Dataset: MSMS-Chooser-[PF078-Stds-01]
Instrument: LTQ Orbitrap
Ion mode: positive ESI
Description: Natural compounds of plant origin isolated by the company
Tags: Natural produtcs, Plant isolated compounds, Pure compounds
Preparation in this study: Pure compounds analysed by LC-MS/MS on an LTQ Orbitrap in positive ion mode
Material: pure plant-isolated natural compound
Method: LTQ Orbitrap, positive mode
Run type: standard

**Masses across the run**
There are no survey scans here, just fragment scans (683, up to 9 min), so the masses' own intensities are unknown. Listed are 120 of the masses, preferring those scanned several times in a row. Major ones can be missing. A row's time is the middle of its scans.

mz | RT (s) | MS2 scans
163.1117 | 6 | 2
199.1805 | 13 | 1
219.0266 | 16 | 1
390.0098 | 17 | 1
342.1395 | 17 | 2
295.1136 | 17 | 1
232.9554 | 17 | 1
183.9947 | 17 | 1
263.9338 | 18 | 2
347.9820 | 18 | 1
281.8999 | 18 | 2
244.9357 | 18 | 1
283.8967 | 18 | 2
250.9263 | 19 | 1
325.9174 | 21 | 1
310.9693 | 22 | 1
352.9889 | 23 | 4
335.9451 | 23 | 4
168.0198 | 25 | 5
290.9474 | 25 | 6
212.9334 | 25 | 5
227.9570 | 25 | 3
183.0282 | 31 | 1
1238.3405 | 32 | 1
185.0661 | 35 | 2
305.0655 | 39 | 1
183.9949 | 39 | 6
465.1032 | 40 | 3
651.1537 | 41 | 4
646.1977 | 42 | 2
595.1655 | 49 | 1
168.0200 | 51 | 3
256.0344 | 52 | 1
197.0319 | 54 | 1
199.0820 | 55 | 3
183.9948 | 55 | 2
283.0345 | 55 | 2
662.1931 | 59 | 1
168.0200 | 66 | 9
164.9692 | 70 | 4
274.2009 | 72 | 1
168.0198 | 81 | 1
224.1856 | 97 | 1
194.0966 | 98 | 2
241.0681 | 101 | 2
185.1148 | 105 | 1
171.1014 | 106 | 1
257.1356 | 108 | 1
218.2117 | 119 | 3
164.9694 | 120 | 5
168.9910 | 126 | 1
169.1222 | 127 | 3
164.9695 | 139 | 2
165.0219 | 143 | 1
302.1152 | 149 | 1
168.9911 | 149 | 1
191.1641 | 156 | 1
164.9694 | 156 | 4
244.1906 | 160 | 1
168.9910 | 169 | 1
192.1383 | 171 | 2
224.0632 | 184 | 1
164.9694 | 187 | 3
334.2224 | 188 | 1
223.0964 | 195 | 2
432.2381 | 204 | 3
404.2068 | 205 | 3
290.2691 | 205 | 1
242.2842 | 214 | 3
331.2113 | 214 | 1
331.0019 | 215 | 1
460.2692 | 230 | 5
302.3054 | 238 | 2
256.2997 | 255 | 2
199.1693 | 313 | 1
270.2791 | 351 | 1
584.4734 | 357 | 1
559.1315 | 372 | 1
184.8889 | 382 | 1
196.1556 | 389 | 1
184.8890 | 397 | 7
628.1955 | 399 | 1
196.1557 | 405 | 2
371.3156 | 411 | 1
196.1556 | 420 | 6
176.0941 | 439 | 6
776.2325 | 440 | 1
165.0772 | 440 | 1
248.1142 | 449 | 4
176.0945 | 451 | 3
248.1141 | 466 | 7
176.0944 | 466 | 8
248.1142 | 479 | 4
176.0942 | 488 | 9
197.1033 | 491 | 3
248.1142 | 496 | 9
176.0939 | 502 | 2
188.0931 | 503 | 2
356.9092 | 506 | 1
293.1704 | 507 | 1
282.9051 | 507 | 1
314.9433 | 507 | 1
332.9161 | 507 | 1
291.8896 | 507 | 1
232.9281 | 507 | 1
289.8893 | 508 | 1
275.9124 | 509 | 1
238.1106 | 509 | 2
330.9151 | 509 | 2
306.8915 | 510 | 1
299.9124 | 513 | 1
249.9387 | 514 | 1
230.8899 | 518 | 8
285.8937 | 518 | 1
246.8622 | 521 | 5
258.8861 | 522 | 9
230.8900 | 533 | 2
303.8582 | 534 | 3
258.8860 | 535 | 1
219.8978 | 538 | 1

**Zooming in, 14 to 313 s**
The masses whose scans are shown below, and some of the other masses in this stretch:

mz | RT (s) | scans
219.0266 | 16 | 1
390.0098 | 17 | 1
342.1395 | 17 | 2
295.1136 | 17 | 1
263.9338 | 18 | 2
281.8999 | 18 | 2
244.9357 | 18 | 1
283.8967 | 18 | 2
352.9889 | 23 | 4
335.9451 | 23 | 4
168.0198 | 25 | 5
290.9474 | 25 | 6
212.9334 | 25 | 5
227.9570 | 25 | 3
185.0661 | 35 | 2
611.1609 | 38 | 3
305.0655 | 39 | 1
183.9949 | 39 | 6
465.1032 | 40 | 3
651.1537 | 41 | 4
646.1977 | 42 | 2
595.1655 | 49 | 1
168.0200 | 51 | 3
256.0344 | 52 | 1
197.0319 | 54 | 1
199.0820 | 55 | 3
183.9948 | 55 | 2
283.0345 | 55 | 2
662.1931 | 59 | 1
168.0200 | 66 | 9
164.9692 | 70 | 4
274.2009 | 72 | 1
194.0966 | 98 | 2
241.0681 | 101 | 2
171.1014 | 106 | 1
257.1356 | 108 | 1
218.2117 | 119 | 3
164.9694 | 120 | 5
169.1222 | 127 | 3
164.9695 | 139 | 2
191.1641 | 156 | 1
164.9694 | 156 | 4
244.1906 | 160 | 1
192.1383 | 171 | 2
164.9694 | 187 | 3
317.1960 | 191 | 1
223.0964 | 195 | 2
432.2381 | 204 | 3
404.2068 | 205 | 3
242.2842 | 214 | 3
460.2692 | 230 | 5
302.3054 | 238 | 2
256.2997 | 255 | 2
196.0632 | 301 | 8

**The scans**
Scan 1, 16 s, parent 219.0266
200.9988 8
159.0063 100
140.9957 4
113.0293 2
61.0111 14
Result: Neutral losses: C2H4O2 to 159.0063. Ranked ion formulas (unconfirmed): C4H12O8P+, score 0.25.

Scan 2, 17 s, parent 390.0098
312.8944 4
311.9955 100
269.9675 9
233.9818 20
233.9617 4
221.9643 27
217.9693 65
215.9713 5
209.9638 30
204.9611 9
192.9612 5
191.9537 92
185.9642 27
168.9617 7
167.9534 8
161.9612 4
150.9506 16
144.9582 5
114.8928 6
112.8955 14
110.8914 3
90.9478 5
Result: Reads as inorganic or metal-containing ion. Estimated probability 0.80.

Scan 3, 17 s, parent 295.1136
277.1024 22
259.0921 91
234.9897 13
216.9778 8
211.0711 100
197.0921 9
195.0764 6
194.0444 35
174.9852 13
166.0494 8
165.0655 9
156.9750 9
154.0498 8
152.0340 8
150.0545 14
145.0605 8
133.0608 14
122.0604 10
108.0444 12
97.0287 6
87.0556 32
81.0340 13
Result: Ion C10H19N2O8+, likely [M+H]+ of C10H18N2O8; structure open. Estimated probability 0.97. Class: Carboxylic acids and derivatives.
Peak formulas, by exact mass:
81.0340 C5H5O+
87.0556 C3H7N2O+
97.0287 C5H5O2+
108.0444 C6H6NO+
122.0604 C7H8NO+
133.0608 C4H9N2O3+
145.0605 C5H9N2O3+
150.0545 C8H8NO2+
152.0340 C7H6NO3+
154.0498 C7H8NO3+
165.0655 C8H9N2O2+
166.0494 C8H8NO3+
194.0444 C9H8NO4+
195.0764 C9H11N2O3+
197.0921 C9H13N2O3+
211.0711 C9H11N2O4+
259.0921 C10H15N2O6+ (loss of 2 H2O)
277.1024 C10H17N2O7+ (loss of H2O)
Structure candidates for C10H18N2O8 [M+H]+, most likely first:
Fructose-asparagine, NC(=O)CC(NCC(=O)C(O)C(O)C(O)CO)C(=O)O, p=31%
NC(=O)CC(NCC1(O)OCC(O)C(O)C1O)C(=O)O, p=4%
NC(=O)CC(NC(C=O)C(O)C(O)C(O)CO)C(=O)O (in silico), p=4%
something else, p=61%

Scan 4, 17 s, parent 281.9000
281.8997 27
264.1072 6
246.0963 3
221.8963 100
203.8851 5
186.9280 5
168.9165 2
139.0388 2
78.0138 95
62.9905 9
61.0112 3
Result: Reads as inorganic or metal-containing ion. Estimated probability 0.80.

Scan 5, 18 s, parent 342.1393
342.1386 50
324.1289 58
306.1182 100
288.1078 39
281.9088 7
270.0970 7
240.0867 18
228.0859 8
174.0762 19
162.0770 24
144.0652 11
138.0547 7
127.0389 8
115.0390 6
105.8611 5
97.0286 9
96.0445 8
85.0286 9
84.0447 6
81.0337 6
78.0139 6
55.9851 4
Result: Ion C12H24NO10+, likely [M+H]+ of C12H23NO10; structure open. Estimated probability 0.96.
Peak formulas, by exact mass:
81.0337 C5H5O+
84.0447 C4H6NO+
85.0286 C4H5O2+
96.0445 C5H6NO+
97.0286 C5H5O2+
115.0390 C5H7O3+
127.0389 C6H7O3+
138.0547 C7H8NO2+
144.0652 C6H10NO3+
162.0770 C6H12NO4+
174.0762 C7H12NO4+
228.0859 C10H14NO5+
240.0867 C11H14NO5+
270.0970 C12H16NO6+
288.1078 C12H18NO7+ (loss of 3 H2O)
306.1182 C12H20NO8+ (loss of 2 H2O)
324.1289 C12H22NO9+ (loss of H2O)
342.1386 precursor

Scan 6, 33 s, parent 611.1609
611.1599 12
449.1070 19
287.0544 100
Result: Ion formula C27H31O16+; adduct and structure open. Estimated probability 1.00. Class: Flavonoids.
Peak formulas, by exact mass:
287.0544 C15H11O6+
449.1070 C21H21O11+
611.1599 precursor

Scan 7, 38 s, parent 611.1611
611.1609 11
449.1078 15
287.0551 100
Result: Ion formula C27H31O16+; adduct and structure open. Estimated probability 1.00. Class: Flavonoids.
Peak formulas, by exact mass:
287.0551 C15H11O6+
449.1078 C21H21O11+
611.1609 precursor

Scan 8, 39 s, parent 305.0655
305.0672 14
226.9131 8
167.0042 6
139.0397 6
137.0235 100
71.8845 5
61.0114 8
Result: [M+H]+ of C15H12O7; best candidate, uncertain: Dihydrorobinetin, O=C1c2ccc(O)cc2OC(c2cc(O)c(O)c(O)c2)C1O. Estimated probability 0.60.
Peak formulas, by exact mass:
137.0235 C7H5O3+
139.0397 C7H7O3+
305.0672 precursor
Structure candidates for C15H12O7 [M+H]+, most likely first:
Dihydrorobinetin, O=C1c2ccc(O)cc2OC(c2cc(O)c(O)c(O)c2)C1O, p=60%
something else, p=40%

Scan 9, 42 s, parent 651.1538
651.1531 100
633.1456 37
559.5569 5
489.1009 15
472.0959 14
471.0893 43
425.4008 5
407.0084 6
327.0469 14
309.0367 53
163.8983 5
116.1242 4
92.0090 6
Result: Ion C27H32NaO17+, likely [M+Na]+ of C27H32O17; structure open. Estimated probability 0.96.
Peak formulas, by exact mass:
309.0367 C15H10NaO6+
327.0469 C15H12NaO7+
471.0893 C21H20NaO11+
472.0959 C21H21NaO11+•
489.1009 C21H22NaO12+
633.1456 C27H30NaO16+ (loss of H2O)
651.1531 precursor

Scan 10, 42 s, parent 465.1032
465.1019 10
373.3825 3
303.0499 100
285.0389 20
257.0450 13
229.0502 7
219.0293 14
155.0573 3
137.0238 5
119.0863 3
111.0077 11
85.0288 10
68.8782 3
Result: Level 3: C21H20O12 | [M+H]+ | Hyperoside or isomer | O=c1c(OC2OC(CO)C(O)C(O)C2O)c(-c2ccc(O)c(O)c2)oc2cc(O)cc(O)c12 The isomer Quercimeritrin (O=c1c(O)c(-c2ccc(O)c(O)c2)oc2cc(OC3OC(CO)C(O)C(O)C3O)cc(O)c12) fits about as well. Belongs to Flavonoids.
Peak formulas, by exact mass:
137.0238 C7H5O3+
229.0502 C13H9O4+
257.0450 C14H9O5+
285.0389 C15H9O6+
303.0499 C15H11O7+
465.1019 precursor

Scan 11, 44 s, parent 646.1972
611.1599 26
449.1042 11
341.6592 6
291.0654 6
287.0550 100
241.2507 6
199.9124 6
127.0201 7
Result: Elutes with scan 9, and the two masses fit one molecule, C27H32O17, as [M+Na]+ there and [M+NH4]+ here. The ion is then C27H36NO17+.
Peak formulas, by exact mass:
287.0550 C15H11O6+
291.0654 C18H11O4+
611.1599 C27H31O16+ (loss of H2O + NH3)

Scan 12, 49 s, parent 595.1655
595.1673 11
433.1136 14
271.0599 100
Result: Ion formula C27H31O15+; adduct and structure open. Estimated probability 0.97. Class: Flavonoids.
Peak formulas, by exact mass:
271.0599 C15H11O5+
433.1136 C21H21O10+
595.1673 precursor

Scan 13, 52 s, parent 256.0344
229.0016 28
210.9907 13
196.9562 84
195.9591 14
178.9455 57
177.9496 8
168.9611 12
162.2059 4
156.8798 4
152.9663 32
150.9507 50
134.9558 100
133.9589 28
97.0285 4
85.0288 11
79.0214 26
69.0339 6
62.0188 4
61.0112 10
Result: Not annotated.

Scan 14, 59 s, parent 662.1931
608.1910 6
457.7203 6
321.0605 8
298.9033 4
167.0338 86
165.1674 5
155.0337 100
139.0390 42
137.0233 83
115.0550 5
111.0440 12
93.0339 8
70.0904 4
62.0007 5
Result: Ion C27H36NO18+, likely [M+NH4]+ of C27H32O18; structure open. Estimated probability 0.93.
Peak formulas, by exact mass:
93.0339 C6H5O+
111.0440 C6H7O2+
115.0550 C9H7+
137.0233 C7H5O3+
139.0390 C7H7O3+
155.0337 C7H7O4+
167.0338 C8H7O4+
321.0605 C15H13O8+

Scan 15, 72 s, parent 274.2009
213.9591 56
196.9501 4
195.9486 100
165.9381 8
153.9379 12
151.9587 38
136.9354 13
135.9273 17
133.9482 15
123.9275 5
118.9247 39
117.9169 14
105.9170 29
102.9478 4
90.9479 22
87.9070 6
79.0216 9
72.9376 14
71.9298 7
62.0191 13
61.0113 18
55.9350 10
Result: Reads as inorganic or metal-containing ion. Estimated probability 0.80.

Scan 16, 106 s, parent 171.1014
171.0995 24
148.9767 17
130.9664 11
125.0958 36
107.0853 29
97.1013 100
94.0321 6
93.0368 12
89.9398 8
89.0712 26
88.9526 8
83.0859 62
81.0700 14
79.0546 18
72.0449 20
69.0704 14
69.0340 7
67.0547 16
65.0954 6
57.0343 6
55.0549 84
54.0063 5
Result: Ion formula C9H15O3+; adduct and structure open. Estimated probability 1.00. Class: Lactones.
Peak formulas, by exact mass:
55.0549 C4H7+
57.0343 C3H5O+
67.0547 C5H7+
69.0340 C4H5O+
69.0704 C5H9+
79.0546 C6H7+ (loss of C3H8O3)
81.0700 C6H9+ (loss of C3H6O3)
83.0859 C6H11+ (loss of C3H4O3)
97.1013 C7H13+ (loss of C2H2O3)
107.0853 C8H11+ (loss of CH2O2 + H2O)
125.0958 C8H13O+ (loss of CH2O2)

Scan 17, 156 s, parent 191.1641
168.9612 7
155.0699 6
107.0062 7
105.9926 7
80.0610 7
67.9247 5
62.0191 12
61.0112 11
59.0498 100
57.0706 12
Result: Ion C10H23O3+, likely [M+H]+ of C10H22O3; structure open. Estimated probability 0.90.
Peak formulas, by exact mass:
57.0706 C4H9+
59.0498 C3H7O+
Structure candidates for C10H22O3 [M+H]+, most likely first:
3-(3-butoxypropoxy)propan-1-ol, CCCCOCCCOCCCO (in silico), p=14%
something else, p=86%

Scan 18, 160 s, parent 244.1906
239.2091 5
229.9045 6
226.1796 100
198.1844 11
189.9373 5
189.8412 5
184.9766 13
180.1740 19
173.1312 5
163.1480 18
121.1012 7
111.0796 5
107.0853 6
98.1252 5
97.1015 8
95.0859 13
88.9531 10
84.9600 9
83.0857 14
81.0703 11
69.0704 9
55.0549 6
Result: Ion C13H26NO3+, likely [M+H]+ of C13H25NO3; structure open. Estimated probability 0.94. Class: Fatty Acyls.
Peak formulas, by exact mass:
55.0549 C4H7+
69.0704 C5H9+
81.0703 C6H9+
83.0857 C6H11+
95.0859 C7H11+
97.1015 C7H13+
107.0853 C8H11+
111.0796 C7H11O+
121.1012 C9H13+
163.1480 C12H19+
180.1740 C12H22N+ (loss of CH2O2 + H2O)
198.1844 C12H24NO+ (loss of CH2O2)
226.1796 C13H24NO2+ (loss of H2O)
Structure candidates for C13H25NO3 [M+H]+, most likely first:
13-amino-13-oxotridecanoic acid, NC(=O)CCCCCCCCCCCC(=O)O (in silico), p=21%
something else, p=79%

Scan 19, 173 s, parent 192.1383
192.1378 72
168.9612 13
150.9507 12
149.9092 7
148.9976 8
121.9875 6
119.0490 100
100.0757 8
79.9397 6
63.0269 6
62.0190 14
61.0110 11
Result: Ion formula C12H18NO+; adduct and structure open. Estimated probability 1.00. Class: Benzene and substituted derivatives.
Peak formulas, by exact mass:
100.0757 C5H10NO+ (loss of C7H8)
119.0490 C8H7O+ (loss of C4H11N)
192.1378 precursor

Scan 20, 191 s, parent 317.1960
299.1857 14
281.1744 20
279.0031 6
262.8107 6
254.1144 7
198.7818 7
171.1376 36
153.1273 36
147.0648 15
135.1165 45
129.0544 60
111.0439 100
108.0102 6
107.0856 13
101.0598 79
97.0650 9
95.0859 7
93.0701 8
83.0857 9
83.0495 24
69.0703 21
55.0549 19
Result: Ion C16H29O6+, likely [M+H]+ of C16H28O6; structure open. Estimated probability 0.96.
Peak formulas, by exact mass:
55.0549 C4H7+
69.0703 C5H9+
83.0495 C5H7O+
83.0857 C6H11+
93.0701 C7H9+
95.0859 C7H11+
97.0650 C6H9O+
101.0598 C5H9O2+
107.0856 C8H11+
111.0439 C6H7O2+
129.0544 C6H9O3+
135.1165 C10H15+
147.0648 C6H11O4+
153.1273 C10H17O+
171.1376 C10H19O2+
281.1744 C16H25O4+ (loss of 2 H2O)
299.1857 C16H27O5+ (loss of H2O)

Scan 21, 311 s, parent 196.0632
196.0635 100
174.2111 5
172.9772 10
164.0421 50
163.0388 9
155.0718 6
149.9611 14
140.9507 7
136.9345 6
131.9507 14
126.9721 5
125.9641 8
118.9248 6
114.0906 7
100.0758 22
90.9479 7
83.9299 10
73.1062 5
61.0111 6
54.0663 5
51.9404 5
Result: Tentative composition C6H14NO4S+.

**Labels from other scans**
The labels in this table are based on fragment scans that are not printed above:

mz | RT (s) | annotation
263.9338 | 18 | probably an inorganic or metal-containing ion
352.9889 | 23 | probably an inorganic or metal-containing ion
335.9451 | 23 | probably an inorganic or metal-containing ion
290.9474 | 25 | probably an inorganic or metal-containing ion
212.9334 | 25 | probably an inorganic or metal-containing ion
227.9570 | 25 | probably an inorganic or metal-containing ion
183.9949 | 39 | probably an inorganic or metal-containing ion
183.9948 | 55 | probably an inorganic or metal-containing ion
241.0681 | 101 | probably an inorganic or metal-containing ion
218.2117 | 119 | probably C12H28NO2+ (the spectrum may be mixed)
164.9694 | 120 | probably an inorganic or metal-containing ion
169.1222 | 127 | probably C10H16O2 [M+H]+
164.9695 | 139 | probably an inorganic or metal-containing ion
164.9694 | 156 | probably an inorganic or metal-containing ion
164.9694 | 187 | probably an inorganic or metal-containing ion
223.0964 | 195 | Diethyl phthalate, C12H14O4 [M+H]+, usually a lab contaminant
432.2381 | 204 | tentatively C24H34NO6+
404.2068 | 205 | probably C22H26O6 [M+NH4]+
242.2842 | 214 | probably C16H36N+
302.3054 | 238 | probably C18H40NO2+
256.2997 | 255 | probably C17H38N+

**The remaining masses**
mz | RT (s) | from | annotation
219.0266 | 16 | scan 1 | not assigned
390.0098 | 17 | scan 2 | probably an inorganic or metal-containing ion
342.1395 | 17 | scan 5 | probably C12H23NO10 [M+H]+
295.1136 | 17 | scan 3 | probably C10H18N2O8 [M+H]+
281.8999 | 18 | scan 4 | probably an inorganic or metal-containing ion
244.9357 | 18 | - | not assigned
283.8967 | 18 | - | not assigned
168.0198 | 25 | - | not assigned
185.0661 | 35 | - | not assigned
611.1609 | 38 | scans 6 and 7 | C27H31O16+
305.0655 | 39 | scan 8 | tentatively Dihydrorobinetin, C15H12O7 [M+H]+
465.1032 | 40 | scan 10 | tentatively Hyperoside or an isomer, C21H20O12 [M+H]+
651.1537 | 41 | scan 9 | probably C27H32O17 [M+Na]+
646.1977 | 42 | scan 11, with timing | probably [M+NH4]+ of the molecule that gives 651.1537 (C27H32O17)
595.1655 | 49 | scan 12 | C27H31O15+
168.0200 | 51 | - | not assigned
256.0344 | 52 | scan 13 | not assigned
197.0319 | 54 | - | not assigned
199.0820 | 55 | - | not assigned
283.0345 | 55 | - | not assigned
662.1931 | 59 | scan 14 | probably C27H32O18 [M+NH4]+
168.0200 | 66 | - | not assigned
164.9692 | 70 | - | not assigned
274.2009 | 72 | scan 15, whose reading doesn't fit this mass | not assigned
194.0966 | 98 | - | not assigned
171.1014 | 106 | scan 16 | C9H15O3+
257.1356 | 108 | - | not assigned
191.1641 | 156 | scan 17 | probably C10H22O3 [M+H]+
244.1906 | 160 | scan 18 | probably C13H25NO3 [M+H]+
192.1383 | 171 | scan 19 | C12H18NO+
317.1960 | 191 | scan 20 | probably C16H28O6 [M+H]+
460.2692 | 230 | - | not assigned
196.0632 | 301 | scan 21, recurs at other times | tentatively C6H14NO4S+ (perhaps background, or a peak's tail)

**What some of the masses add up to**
- At 41 s, 2 masses probably come from one molecule, C27H32O17: 651.1537 [M+Na]+ and 646.1977 [M+NH4]+.